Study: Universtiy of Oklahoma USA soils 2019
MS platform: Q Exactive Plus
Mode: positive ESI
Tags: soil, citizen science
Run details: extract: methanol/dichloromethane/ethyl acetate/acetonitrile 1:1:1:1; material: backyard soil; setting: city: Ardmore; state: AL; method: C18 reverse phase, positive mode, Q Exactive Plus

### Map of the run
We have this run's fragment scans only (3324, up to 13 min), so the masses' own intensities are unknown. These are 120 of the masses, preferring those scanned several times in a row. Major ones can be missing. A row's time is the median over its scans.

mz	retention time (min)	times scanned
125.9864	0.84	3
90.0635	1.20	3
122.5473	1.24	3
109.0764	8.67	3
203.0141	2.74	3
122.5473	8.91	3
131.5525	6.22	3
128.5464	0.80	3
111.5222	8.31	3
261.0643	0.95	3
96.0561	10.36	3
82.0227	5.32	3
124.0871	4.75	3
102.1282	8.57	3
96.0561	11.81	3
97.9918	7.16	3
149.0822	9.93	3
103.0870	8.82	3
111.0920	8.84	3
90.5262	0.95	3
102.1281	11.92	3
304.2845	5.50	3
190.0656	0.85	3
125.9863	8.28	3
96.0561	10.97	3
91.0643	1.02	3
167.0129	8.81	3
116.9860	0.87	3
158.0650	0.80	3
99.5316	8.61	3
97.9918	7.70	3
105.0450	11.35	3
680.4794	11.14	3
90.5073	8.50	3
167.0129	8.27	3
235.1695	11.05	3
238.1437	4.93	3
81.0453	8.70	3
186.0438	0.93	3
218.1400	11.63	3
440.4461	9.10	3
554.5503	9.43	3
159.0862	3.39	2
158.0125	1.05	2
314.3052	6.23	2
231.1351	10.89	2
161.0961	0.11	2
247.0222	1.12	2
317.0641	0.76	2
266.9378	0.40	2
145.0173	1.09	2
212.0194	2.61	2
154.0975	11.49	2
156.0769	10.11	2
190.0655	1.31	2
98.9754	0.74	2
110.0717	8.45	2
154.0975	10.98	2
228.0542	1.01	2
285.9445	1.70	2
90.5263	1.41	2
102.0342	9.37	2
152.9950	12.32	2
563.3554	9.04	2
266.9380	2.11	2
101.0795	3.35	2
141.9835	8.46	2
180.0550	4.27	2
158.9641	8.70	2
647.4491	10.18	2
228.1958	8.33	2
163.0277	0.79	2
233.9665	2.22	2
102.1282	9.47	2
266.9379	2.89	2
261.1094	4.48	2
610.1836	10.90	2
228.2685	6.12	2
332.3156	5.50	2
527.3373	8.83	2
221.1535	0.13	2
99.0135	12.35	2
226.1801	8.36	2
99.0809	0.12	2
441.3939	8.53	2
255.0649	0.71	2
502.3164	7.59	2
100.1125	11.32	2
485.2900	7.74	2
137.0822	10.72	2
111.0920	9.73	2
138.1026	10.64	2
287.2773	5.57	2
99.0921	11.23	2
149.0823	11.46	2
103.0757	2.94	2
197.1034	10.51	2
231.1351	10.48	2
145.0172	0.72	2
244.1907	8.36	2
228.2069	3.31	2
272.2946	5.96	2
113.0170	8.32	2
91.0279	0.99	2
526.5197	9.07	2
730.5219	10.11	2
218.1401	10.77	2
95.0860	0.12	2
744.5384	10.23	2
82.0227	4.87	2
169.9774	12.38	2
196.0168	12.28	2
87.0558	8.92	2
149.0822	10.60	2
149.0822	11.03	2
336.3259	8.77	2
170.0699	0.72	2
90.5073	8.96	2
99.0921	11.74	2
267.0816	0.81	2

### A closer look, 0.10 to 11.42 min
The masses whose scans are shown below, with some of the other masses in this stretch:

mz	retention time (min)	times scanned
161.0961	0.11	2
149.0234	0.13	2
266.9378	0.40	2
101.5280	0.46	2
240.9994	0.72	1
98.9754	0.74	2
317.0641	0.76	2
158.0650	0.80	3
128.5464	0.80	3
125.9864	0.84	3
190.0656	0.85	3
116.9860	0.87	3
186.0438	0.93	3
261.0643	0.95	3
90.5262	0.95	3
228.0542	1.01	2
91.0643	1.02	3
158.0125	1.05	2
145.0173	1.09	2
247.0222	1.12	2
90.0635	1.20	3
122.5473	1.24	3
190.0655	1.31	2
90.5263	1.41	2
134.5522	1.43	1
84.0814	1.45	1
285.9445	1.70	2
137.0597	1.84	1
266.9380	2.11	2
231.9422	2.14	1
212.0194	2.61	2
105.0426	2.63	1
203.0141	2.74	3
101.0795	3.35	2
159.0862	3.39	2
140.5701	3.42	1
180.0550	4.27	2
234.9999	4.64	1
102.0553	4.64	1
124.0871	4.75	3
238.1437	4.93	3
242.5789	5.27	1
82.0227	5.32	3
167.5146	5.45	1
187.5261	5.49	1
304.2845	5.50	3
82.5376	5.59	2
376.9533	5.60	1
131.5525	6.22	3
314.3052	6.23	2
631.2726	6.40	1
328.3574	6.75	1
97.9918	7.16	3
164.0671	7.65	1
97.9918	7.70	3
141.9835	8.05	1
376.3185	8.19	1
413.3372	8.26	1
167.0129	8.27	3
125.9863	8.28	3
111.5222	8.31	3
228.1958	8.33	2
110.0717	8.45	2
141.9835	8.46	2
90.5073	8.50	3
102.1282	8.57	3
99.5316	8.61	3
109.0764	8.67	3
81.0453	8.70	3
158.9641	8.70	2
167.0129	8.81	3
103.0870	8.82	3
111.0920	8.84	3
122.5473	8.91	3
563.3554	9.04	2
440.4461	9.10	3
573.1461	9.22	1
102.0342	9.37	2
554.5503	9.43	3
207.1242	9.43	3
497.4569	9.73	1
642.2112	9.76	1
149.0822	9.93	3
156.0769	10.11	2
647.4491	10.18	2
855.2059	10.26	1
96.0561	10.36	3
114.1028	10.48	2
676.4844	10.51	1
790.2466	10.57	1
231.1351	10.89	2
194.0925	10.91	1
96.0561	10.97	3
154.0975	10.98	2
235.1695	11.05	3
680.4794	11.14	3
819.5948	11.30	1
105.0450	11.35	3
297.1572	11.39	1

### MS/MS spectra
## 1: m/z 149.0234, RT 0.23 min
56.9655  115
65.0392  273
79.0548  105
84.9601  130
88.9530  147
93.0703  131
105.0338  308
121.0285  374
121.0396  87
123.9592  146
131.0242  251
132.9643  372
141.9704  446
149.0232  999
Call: Losses from the precursor: CO to 121.0285, CO2 to 105.0338. The ion is C8H5O3+.

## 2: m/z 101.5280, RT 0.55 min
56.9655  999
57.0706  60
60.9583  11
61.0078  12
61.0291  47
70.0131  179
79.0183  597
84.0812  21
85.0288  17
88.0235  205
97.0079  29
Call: Unassigned.

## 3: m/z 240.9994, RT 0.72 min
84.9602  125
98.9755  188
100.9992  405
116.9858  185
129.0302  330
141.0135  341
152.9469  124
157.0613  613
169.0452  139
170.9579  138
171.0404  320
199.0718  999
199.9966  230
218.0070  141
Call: Not annotated.

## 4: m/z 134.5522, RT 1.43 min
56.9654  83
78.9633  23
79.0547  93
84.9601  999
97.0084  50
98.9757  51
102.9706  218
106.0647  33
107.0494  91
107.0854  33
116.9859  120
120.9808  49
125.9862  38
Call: Unassigned.

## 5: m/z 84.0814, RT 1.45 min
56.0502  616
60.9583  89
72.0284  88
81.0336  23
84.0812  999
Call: Losses from the precursor: C2H4 to 56.0502. Ion C5H10N+, likely [M+H]+ of C5H9N; structure open. Confidence 0.88.

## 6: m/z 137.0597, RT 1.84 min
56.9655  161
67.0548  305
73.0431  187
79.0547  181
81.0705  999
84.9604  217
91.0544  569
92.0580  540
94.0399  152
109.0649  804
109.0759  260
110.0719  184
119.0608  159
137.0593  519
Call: Losses from the precursor: CO to 109.0649, CH2O2 to 91.0544. Ion C8H9O2+, likely [M+H]+ of C8H8O2; structure open. Confidence 0.88.
Chance of each structure for C8H8O2 [M+H]+: 0.28 alpha-Methyl-2-furanacrolein, CC(C=O)=Cc1ccco1; 0.05 3-(3-methylfuran-2-yl)prop-2-enal, Cc1ccoc1C=CC=O; 0.05 3-(3-Furanyl)-2-methyl-2-propenal, CC(C=O)=Cc1ccoc1; 0.62 not listed

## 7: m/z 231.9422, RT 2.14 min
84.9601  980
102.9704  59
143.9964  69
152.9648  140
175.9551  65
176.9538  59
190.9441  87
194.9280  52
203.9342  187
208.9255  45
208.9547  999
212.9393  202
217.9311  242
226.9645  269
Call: Reads as inorganic or metal-containing ion. Confidence 0.80.

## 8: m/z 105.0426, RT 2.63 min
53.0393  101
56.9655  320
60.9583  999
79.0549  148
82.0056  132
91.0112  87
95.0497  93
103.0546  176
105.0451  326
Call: Fragments with one fitting formula: 53.0393 C4H5+.

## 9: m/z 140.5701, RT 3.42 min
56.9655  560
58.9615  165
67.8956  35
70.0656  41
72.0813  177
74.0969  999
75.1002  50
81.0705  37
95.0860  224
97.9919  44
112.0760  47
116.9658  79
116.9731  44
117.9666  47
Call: Unknown.

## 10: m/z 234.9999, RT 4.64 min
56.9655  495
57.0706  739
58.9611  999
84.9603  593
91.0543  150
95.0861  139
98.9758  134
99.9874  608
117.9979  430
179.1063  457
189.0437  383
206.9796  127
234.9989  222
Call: Reads as inorganic or metal-containing ion. Confidence 0.80.

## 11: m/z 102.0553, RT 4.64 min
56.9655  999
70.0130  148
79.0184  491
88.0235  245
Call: Best ion formula, uncertain: C4H8NO2+. This ion alone may not settle the call. Much of the strong signal is not assigned to this ion.

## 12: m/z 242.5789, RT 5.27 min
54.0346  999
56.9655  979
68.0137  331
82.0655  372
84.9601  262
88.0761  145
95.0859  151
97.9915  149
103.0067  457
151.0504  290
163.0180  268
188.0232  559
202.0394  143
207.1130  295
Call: Unknown.

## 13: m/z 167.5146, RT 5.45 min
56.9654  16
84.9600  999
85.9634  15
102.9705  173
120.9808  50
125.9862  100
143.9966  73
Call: Reads as inorganic or metal-containing ion. Confidence 0.80.

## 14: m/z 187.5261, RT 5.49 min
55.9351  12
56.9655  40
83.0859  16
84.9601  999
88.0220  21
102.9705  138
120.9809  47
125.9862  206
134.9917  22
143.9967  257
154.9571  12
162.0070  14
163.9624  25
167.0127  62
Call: Reads as inorganic or metal-containing ion. Confidence 0.80.

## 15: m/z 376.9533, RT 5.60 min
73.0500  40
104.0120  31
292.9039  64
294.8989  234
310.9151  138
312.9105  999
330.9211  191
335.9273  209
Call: Reads as inorganic or metal-containing ion. Confidence 0.80.

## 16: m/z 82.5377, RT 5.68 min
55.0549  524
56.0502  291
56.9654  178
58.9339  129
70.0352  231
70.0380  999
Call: Unknown.

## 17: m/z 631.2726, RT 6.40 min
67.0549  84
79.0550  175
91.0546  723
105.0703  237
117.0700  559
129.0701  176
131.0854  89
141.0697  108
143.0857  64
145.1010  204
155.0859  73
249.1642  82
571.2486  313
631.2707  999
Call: Ion C31H44NaO12+, likely [M+Na]+ of C31H44O12; structure open. Confidence 0.80.

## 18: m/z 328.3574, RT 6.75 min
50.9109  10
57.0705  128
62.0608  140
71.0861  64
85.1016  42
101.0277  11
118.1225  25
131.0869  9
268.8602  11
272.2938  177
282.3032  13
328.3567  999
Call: Ion C21H46NO+, likely [M+H]+ of C21H45NO; structure open. Confidence 0.94.

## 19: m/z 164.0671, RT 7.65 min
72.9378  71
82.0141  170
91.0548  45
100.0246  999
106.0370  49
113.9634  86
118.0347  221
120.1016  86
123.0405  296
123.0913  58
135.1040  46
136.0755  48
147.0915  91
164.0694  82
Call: Reads as magnesium adduct ion (MgC6H10N3O+). Confidence 0.56.

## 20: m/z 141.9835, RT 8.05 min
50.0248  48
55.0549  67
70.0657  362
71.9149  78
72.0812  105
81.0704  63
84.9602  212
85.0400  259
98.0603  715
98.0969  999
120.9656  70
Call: Unassigned.

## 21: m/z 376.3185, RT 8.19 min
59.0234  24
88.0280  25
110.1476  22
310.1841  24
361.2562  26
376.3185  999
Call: The ion is C22H43NNaO2+. This ion alone may not settle the call.

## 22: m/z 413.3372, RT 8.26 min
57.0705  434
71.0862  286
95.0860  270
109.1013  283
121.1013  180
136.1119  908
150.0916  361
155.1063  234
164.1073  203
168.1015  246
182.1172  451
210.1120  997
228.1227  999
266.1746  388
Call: Best ion formula, uncertain: C23H45N2O4+. Confidence 0.78.

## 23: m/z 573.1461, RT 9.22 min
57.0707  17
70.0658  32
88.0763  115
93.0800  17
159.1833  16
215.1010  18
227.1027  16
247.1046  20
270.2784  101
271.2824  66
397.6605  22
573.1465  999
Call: Fragments with one fitting formula: 88.0763 C4H10NO+, 70.0658 C4H8N+, 57.0707 C4H9+. Possible markers: 70.0658 (proline immonium).

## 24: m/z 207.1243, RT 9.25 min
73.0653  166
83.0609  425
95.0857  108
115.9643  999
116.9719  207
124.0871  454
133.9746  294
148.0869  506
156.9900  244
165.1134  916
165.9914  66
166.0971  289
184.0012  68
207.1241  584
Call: Losses from the precursor: C2H2O to 165.1134. The ion is C10H15N4O+. Confidence 0.95.

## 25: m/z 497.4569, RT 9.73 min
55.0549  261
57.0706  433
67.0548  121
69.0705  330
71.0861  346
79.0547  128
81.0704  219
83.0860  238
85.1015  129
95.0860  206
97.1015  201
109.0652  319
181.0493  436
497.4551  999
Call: The ion is C31H61O4+. Confidence 0.98.

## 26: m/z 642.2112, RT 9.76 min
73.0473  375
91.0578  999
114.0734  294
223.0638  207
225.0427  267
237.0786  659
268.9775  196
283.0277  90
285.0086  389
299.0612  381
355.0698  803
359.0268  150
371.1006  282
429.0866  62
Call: Reads as siloxane background ion. Confidence 0.95.

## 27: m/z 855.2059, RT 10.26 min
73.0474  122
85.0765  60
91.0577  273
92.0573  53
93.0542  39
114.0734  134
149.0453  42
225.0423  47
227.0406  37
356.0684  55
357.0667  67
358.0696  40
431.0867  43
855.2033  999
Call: Fragments with one fitting formula: 93.0542 C3H9O3+, 85.0765 C4H9N2+.

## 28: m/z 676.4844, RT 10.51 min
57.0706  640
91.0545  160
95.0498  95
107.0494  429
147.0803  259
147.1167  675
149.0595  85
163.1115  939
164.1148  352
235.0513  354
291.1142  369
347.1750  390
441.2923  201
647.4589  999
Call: Fragments with one fitting formula: 147.1167 C11H15+, 107.0494 C7H7O+, 95.0498 C6H7O+, 91.0545 C7H7+, 57.0706 C4H9+. Possible markers: 91.0545 (benzyl or tropylium).

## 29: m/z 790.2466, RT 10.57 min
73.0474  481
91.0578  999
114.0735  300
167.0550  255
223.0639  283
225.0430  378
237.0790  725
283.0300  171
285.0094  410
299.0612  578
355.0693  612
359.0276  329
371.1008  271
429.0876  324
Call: Reads as siloxane background ion. Confidence 0.95.

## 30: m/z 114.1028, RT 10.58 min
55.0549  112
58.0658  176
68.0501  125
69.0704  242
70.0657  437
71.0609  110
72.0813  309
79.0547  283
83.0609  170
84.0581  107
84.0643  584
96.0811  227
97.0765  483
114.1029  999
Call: Losses from the precursor: NH3 to 97.0765, CH5N to 83.0609. The ion is C5H12N3+. Confidence 0.99.

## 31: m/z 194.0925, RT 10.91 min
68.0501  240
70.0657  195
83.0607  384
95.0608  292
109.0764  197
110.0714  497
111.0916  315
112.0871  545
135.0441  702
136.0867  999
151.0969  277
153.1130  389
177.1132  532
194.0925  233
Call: Best ion formula, uncertain: C9H12N3O2+. Confidence 0.69.

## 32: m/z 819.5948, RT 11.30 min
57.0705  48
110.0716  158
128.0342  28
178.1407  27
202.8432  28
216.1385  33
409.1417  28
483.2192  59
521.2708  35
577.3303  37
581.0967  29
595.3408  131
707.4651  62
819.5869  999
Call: Fragments with one fitting formula: 128.0342 C5H6NO3+, 57.0705 C4H9+.

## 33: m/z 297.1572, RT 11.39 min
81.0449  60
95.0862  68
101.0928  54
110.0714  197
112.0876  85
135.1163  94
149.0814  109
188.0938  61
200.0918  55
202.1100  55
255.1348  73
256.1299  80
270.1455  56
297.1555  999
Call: The ion at 149.0814 would be the monomer if this is a proton-bound dimer. Fragments with one fitting formula: 135.1163 C10H15+, 110.0714 C5H8N3+, 95.0862 C7H11+, 81.0449 C4H5N2+. Possible markers: 110.0714 (histidine immonium).

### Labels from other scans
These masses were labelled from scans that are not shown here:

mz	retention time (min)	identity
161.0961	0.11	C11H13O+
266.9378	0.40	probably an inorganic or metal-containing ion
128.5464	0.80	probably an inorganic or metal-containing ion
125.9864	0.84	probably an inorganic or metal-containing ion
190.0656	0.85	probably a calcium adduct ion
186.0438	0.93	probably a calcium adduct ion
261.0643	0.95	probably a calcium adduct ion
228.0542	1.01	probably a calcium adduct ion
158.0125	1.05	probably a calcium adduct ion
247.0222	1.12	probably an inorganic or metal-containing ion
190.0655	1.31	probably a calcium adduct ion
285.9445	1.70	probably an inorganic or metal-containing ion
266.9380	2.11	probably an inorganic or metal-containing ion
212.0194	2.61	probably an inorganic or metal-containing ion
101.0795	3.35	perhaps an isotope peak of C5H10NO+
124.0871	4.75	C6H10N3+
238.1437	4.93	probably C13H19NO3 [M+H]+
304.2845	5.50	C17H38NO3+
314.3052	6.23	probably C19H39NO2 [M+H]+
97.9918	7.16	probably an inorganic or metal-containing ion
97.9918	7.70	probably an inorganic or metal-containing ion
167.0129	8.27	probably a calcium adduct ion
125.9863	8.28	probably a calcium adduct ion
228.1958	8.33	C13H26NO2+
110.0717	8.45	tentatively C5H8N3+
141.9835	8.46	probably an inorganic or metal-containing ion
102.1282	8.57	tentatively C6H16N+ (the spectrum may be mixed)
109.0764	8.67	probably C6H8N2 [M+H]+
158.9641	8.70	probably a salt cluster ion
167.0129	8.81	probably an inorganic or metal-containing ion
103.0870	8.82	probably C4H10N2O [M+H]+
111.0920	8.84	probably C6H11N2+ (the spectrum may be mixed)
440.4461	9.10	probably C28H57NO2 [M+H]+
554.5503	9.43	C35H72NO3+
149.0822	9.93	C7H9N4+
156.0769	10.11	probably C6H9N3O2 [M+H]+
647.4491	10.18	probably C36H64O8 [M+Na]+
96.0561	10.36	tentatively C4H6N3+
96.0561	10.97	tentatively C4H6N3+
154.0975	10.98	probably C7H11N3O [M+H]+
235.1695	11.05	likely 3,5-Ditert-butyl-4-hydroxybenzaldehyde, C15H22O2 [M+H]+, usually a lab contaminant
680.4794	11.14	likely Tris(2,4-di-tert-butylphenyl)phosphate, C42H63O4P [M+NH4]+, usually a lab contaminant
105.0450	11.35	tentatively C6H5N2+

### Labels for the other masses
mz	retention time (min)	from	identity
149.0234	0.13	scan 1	probably C8H5O3+
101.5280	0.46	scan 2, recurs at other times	unknown (perhaps background, or a peak's tail)
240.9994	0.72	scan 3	unknown
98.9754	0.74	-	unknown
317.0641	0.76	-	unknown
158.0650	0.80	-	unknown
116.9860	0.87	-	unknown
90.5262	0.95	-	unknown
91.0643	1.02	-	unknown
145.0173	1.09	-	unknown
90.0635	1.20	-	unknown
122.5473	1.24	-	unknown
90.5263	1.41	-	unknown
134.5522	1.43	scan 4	unknown
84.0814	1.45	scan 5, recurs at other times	probably C5H9N [M+H]+ (perhaps background, or a peak's tail)
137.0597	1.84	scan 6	probably C8H8O2 [M+H]+
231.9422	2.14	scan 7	probably an inorganic or metal-containing ion
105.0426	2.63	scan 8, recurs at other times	unknown (perhaps background, or a peak's tail)
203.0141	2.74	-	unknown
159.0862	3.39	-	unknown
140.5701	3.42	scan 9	unknown
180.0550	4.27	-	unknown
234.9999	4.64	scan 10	probably an inorganic or metal-containing ion
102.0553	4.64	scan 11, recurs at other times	tentatively C4H8NO2+ (the spectrum may be mixed) (perhaps background, or a peak's tail)
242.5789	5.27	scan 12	unknown
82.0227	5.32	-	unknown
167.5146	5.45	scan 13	probably an inorganic or metal-containing ion
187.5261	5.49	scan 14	probably an inorganic or metal-containing ion
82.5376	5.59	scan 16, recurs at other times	unknown (perhaps background, or a peak's tail)
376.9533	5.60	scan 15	probably an inorganic or metal-containing ion
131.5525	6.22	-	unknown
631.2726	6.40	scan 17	probably C31H44O12 [M+Na]+
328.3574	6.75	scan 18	probably C21H45NO [M+H]+
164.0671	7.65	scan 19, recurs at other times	probably a magnesium adduct ion (perhaps background, or a peak's tail)
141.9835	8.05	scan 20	unknown
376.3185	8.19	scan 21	probably C22H43NNaO2+
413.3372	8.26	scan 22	tentatively C23H45N2O4+
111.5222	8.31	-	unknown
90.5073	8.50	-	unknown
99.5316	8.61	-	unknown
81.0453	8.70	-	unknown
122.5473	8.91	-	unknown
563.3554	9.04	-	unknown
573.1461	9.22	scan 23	unknown
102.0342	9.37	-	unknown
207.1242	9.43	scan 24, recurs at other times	C10H15N4O+ (perhaps background, or a peak's tail)
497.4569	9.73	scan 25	C31H61O4+
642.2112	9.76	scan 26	probably a siloxane background ion
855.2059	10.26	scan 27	unknown
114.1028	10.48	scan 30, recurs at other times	C5H12N3+ (perhaps background, or a peak's tail)
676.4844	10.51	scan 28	unknown
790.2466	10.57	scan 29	probably a siloxane background ion
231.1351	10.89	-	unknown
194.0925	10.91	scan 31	tentatively C9H12N3O2+
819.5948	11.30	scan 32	unknown
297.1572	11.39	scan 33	unknown